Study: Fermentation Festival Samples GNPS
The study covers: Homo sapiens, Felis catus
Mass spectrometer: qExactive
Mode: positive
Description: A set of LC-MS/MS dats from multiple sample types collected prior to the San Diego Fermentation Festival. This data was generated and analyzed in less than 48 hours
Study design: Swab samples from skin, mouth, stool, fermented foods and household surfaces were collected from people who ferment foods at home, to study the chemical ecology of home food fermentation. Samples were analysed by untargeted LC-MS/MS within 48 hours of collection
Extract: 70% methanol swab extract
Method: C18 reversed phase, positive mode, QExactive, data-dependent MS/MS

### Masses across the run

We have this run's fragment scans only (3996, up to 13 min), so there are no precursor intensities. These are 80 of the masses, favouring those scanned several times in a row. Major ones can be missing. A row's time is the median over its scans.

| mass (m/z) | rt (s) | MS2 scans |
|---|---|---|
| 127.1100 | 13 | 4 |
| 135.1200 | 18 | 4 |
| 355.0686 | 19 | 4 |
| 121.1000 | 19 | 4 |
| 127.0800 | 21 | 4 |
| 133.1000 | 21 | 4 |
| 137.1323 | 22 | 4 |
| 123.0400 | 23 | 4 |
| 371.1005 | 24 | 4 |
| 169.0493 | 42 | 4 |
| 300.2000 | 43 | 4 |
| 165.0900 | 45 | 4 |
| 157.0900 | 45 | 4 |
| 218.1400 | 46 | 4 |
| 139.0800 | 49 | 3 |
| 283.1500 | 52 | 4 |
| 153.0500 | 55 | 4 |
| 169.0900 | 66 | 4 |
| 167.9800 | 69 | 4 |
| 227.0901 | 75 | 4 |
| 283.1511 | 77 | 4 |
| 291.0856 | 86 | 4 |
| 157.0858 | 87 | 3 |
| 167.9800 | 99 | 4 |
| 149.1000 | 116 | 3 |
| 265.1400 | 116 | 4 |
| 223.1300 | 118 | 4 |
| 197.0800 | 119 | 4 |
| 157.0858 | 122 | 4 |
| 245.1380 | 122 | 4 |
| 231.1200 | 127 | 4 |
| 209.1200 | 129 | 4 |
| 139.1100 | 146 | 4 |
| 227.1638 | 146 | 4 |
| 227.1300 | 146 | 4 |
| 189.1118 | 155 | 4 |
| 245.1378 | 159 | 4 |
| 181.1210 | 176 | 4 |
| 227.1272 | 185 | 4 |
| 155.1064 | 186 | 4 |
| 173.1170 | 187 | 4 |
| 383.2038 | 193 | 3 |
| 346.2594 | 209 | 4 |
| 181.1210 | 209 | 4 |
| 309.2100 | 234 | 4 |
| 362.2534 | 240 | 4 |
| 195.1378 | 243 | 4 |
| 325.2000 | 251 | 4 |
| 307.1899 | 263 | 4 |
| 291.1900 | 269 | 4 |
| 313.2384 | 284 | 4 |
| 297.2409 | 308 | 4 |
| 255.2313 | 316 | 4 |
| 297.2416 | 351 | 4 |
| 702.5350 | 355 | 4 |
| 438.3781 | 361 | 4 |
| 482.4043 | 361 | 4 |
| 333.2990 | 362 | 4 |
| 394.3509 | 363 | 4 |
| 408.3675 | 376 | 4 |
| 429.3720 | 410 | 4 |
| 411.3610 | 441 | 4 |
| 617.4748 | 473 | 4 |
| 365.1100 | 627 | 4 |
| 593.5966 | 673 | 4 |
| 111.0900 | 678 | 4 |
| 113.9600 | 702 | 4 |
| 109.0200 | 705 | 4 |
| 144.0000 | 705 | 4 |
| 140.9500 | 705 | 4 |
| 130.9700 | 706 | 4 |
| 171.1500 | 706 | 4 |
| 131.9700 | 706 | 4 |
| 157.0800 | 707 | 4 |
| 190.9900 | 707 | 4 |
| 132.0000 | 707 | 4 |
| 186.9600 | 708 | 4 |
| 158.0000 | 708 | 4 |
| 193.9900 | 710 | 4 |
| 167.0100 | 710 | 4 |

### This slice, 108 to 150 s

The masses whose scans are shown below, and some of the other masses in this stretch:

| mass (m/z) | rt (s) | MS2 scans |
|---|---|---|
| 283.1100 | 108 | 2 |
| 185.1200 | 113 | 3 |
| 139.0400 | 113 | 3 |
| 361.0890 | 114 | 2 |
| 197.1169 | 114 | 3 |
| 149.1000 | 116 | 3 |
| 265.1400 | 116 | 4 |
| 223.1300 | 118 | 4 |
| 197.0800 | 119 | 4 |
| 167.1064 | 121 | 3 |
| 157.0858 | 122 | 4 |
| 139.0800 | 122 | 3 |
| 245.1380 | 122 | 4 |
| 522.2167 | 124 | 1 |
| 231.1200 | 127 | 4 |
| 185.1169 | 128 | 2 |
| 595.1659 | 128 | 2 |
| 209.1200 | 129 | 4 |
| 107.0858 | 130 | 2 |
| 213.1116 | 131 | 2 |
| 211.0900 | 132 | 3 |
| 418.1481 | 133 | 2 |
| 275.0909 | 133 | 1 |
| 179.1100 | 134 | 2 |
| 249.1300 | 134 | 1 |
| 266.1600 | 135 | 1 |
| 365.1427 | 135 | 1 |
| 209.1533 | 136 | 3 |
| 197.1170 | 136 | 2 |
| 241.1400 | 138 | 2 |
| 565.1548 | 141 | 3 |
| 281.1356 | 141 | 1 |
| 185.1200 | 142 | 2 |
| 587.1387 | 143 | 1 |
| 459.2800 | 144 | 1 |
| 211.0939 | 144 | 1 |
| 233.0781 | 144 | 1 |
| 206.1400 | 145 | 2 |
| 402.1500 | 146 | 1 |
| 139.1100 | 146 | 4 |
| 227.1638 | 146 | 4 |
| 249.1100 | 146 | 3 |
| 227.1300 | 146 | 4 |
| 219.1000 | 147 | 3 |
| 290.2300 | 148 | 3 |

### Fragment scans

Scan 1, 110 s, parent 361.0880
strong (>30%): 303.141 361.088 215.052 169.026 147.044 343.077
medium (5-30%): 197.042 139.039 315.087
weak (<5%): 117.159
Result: Low-mass fragments fit 139.039 C7H7O3+. Formula: undetermined. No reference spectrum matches.

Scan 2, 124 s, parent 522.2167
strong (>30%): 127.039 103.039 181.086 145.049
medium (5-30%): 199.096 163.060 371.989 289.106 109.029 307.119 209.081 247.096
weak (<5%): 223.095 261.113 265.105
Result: Low-mass fragments fit 127.039 C6H7O3+, 109.029 C6H5O2+, 103.039 C4H7O3+. Formula: undetermined. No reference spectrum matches.

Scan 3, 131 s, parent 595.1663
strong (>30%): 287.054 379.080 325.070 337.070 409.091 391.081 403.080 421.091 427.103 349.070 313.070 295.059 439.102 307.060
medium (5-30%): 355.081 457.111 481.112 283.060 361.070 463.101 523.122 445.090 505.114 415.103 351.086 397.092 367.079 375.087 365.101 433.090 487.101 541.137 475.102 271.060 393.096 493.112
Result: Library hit: Vicenin 2; C27H30O15; [M+H]+; O=c1cc(-c2ccc(O)cc2)oc2c(C3OC(CO)C(O)C(O)C3O)c(O)c(C3OC(CO)C(O)C(O)C3O)c(O)c12.
Peak assignments: 287.054: C15H11O6+; 295.059: C17H11O5+; 307.060: C18H11O5+; 313.070: C17H13O6+; 325.070: C18H13O6+; 337.070: C19H13O6+; 355.081: C19H15O7+; 365.101: C21H17O6+; 427.103: C22H19O9+; 433.090: C24H17O8+; 457.111: C23H21O10+; 463.101: C25H19O9+; 481.112: C25H21O10+; 493.112: C26H21O10+; 505.114: C27H21O10+; 523.122: C27H23O11+

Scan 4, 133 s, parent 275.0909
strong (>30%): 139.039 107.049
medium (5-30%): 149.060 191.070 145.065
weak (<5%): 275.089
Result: [M+H]+, C15H14O5, Oc1ccc(C2Oc3cc(O)cc(O)c3CC2O)cc1, Afzelechin [level 2].
Peak assignments: 107.049: C7H7O+ hydroxybenzyl; 139.039: C7H7O3+; 145.065: C10H9O+; 149.060: C9H9O2+; 191.070: C11H11O3+ loss of C4H4O2; 275.089: precursor

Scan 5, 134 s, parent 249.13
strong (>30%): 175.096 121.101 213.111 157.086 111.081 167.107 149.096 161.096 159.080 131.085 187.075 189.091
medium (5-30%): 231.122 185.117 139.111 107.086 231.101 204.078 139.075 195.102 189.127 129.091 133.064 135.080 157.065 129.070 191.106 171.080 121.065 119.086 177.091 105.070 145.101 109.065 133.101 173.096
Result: Low-mass fragments fit 149.096 C10H13O+, 145.101 C11H13+, 135.080 C9H11O+, 133.101 C10H13+, 131.085 C10H11+, 129.070 C10H9+, 121.065 C8H9O+, 119.086 C9H11+, 111.081 C7H11O+, 109.065 C7H9O+, 107.086 C8H11+, 105.070 C8H9+. Formula: undetermined. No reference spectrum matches.

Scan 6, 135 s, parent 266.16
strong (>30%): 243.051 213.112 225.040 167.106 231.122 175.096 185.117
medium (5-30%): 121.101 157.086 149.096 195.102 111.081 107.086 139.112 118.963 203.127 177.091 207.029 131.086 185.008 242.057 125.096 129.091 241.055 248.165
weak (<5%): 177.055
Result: Low-mass fragments fit 129.091 C7H13O2+. Formula: undetermined. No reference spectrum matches.

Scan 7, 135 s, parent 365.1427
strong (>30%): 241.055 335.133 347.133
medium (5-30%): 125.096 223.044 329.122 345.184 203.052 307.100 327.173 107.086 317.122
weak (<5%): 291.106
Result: Low-mass fragments fit 125.096 C8H13O+, 107.086 C8H11+. Formula: undetermined. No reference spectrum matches.

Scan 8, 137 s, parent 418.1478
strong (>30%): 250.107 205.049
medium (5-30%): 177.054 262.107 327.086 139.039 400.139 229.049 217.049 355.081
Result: Formula C21H23NO8, ion [M+H]+. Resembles N-ethyl-2-pyrrolidinone substituted flavan-3-ols (three hydroxy groups on B-ring) (CCN1C(=O)CCC1c1c(O)cc(O)c2c1OC(c1cc(O)c(O)c(O)c1)C(O)C2) but not peak for peak; possibly an isomer.
Peak assignments: 139.039: C7H7O3+; 177.054: C10H9O3+; 205.049: C11H9O4+; 217.049: C12H9O4+; 250.107: C13H16NO4+

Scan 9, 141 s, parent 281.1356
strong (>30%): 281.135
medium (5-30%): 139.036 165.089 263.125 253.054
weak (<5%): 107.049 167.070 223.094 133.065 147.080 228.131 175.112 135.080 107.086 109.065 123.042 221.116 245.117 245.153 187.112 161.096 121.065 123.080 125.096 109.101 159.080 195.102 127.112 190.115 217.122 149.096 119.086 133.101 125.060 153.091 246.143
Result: Low-mass fragments fit 127.112 C8H15O+, 125.096 C8H13O+, 125.060 C7H9O2+, 123.080 C8H11O+, 119.086 C9H11+, 109.101 C8H13+, 109.065 C7H9O+, 107.086 C8H11+. Formula: undetermined. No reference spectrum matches.

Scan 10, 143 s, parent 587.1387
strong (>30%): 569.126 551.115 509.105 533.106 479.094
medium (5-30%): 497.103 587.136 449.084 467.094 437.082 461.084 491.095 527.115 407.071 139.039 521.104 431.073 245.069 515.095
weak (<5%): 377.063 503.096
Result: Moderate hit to Schaftoside, O=c1cc(-c2ccc(O)cc2)oc2c(C3OCC(O)C(O)C3O)c(O)c(C3OC(CO)C(O)C(O)C3O)c(O)c12; C26H28O14 as [M+Na]+. The formula is firmer than the structure. Could also be Isoschaftoside (O=c1cc(-c2ccc(O)cc2)oc2c(C3OC(CO)C(O)C(O)C3O)c(O)c(C3OCC(O)C(O)C3O)c(O)c12).
Peak assignments: 377.063: C19H14NaO7+; 467.094: C22H20NaO10+; 479.094: C23H20NaO10+; 497.103: C23H22NaO11+ loss of C3H6O3; 509.105: C24H22NaO11+ loss of C2H6O3; 527.115: C24H24NaO12+ loss of C2H4O2; 569.126: C26H26NaO13+ loss of H2O; 587.136: precursor

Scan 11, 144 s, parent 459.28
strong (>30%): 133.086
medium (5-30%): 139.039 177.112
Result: Low-mass fragments fit 139.039 C7H7O3+, 133.086 C6H13O3+. Commonly read as 133.086 (polyethylene glycol unit), though other structures fit. Formula: undetermined. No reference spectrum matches.

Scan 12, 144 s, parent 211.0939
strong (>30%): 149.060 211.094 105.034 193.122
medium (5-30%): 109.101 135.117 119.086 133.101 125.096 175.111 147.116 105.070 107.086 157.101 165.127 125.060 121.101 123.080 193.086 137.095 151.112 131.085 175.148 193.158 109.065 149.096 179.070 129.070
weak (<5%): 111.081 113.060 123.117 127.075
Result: Low-mass fragments fit 125.096 C8H13O+, 109.101 C8H13+. Formula: undetermined. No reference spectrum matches.

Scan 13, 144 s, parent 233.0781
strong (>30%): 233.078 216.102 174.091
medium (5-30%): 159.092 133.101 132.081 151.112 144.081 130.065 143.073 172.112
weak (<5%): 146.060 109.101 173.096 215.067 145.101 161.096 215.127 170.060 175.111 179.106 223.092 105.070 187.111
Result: Low-mass fragments fit 159.092 C10H11N2+, 133.101 C10H13+, 130.065 C9H8N+, 109.101 C8H13+. Commonly read as 159.092 (tryptophan immonium), though other structures fit. Formula: undetermined. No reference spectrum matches.

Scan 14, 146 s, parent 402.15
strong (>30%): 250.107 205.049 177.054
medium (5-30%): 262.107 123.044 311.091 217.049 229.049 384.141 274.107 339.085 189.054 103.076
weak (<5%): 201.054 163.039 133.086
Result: Low-mass fragments fit 123.044 C7H7O2+, 103.076 C5H11O2+. Formula: undetermined. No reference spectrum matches.

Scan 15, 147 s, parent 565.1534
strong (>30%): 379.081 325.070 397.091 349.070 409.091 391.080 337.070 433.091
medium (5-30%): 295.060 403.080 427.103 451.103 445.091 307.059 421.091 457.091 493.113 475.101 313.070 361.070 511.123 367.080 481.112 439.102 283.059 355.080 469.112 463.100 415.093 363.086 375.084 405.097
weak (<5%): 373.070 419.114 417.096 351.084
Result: Elutes with scan 10, and together they fit one molecule, C26H28O14, as [M+Na]+ there and [M+H]+ here. From this scan alone: [M+H]+ of Isoschaftoside (C26H28O14); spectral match. c1(O)c(C2OCC(O)C(O)C2O)c(O)c(C2OC(CO)C(O)C(O)C2O)c2oc(-c3ccc(O)cc3)cc(=O)c12 The isomer Schaftoside (O=c1cc(-c2ccc(O)cc2)oc2c(C3OCC(O)C(O)C3O)c(O)c(C3OC(CO)C(O)C(O)C3O)c(O)c12) fits about as well.
Peak assignments: 295.060: C17H11O5+; 307.059: C18H11O5+; 325.070: C18H13O6+; 337.070: C19H13O6+; 355.080: C19H15O7+; 367.080: C20H15O7+; 397.091: C21H17O8+; 403.080: C23H15O7+; 421.091: C23H17O8+; 427.103: C22H19O9+; 433.091: C24H17O8+; 439.102: C23H19O9+; 451.103: C24H19O9+; 463.100: C25H19O9+; 469.112: C24H21O10+; 475.101: C26H19O9+; 481.112: C25H21O10+; 493.113: C26H21O10+; 511.123: C26H23O11+ loss of 3 H2O

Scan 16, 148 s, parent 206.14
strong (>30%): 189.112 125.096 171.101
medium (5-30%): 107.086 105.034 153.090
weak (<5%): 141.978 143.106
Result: Formula: undetermined. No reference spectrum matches.

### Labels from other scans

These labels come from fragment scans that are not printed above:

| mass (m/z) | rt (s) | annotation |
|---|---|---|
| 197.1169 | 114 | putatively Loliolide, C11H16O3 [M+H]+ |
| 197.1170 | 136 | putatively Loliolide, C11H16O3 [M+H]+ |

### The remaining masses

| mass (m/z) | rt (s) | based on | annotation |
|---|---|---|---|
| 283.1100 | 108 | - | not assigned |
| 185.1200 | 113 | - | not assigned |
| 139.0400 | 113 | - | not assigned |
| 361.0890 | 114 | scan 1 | not assigned |
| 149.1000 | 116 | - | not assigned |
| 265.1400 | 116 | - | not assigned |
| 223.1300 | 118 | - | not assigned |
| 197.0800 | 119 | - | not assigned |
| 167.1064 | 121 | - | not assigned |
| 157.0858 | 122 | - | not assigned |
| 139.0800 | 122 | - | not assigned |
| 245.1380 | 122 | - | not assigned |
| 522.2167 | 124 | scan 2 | not assigned |
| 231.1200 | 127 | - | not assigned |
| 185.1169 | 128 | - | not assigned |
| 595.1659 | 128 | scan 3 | putatively Vicenin 2, C27H30O15 [M+H]+ |
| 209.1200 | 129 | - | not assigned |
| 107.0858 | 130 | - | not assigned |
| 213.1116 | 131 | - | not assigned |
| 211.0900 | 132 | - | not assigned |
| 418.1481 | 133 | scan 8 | tentatively N-ethyl-2-pyrrolidinone substituted flavan-3-ols (three hydroxy groups on B-ring) or an isomer, C21H23NO8 [M+H]+ |
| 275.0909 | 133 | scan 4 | putatively Afzelechin, C15H14O5 [M+H]+ |
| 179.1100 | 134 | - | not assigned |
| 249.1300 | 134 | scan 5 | not assigned |
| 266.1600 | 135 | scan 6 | not assigned |
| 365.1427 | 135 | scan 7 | not assigned |
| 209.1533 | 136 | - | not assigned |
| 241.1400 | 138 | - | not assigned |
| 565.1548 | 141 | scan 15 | putatively Isoschaftoside or an isomer, C26H28O14 [M+H]+ |
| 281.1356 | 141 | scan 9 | not assigned |
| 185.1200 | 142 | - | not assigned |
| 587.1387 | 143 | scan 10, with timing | tentatively Schaftoside or an isomer, C26H28O14 [M+Na]+, though it may just be [M+Na]+ of the molecule that gives 565.1548 (putatively Isoschaftoside or an isomer) |
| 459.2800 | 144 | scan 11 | not assigned |
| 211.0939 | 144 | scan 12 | not assigned |
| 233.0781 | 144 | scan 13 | not assigned |
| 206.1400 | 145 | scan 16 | not assigned |
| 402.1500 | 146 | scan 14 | not assigned |
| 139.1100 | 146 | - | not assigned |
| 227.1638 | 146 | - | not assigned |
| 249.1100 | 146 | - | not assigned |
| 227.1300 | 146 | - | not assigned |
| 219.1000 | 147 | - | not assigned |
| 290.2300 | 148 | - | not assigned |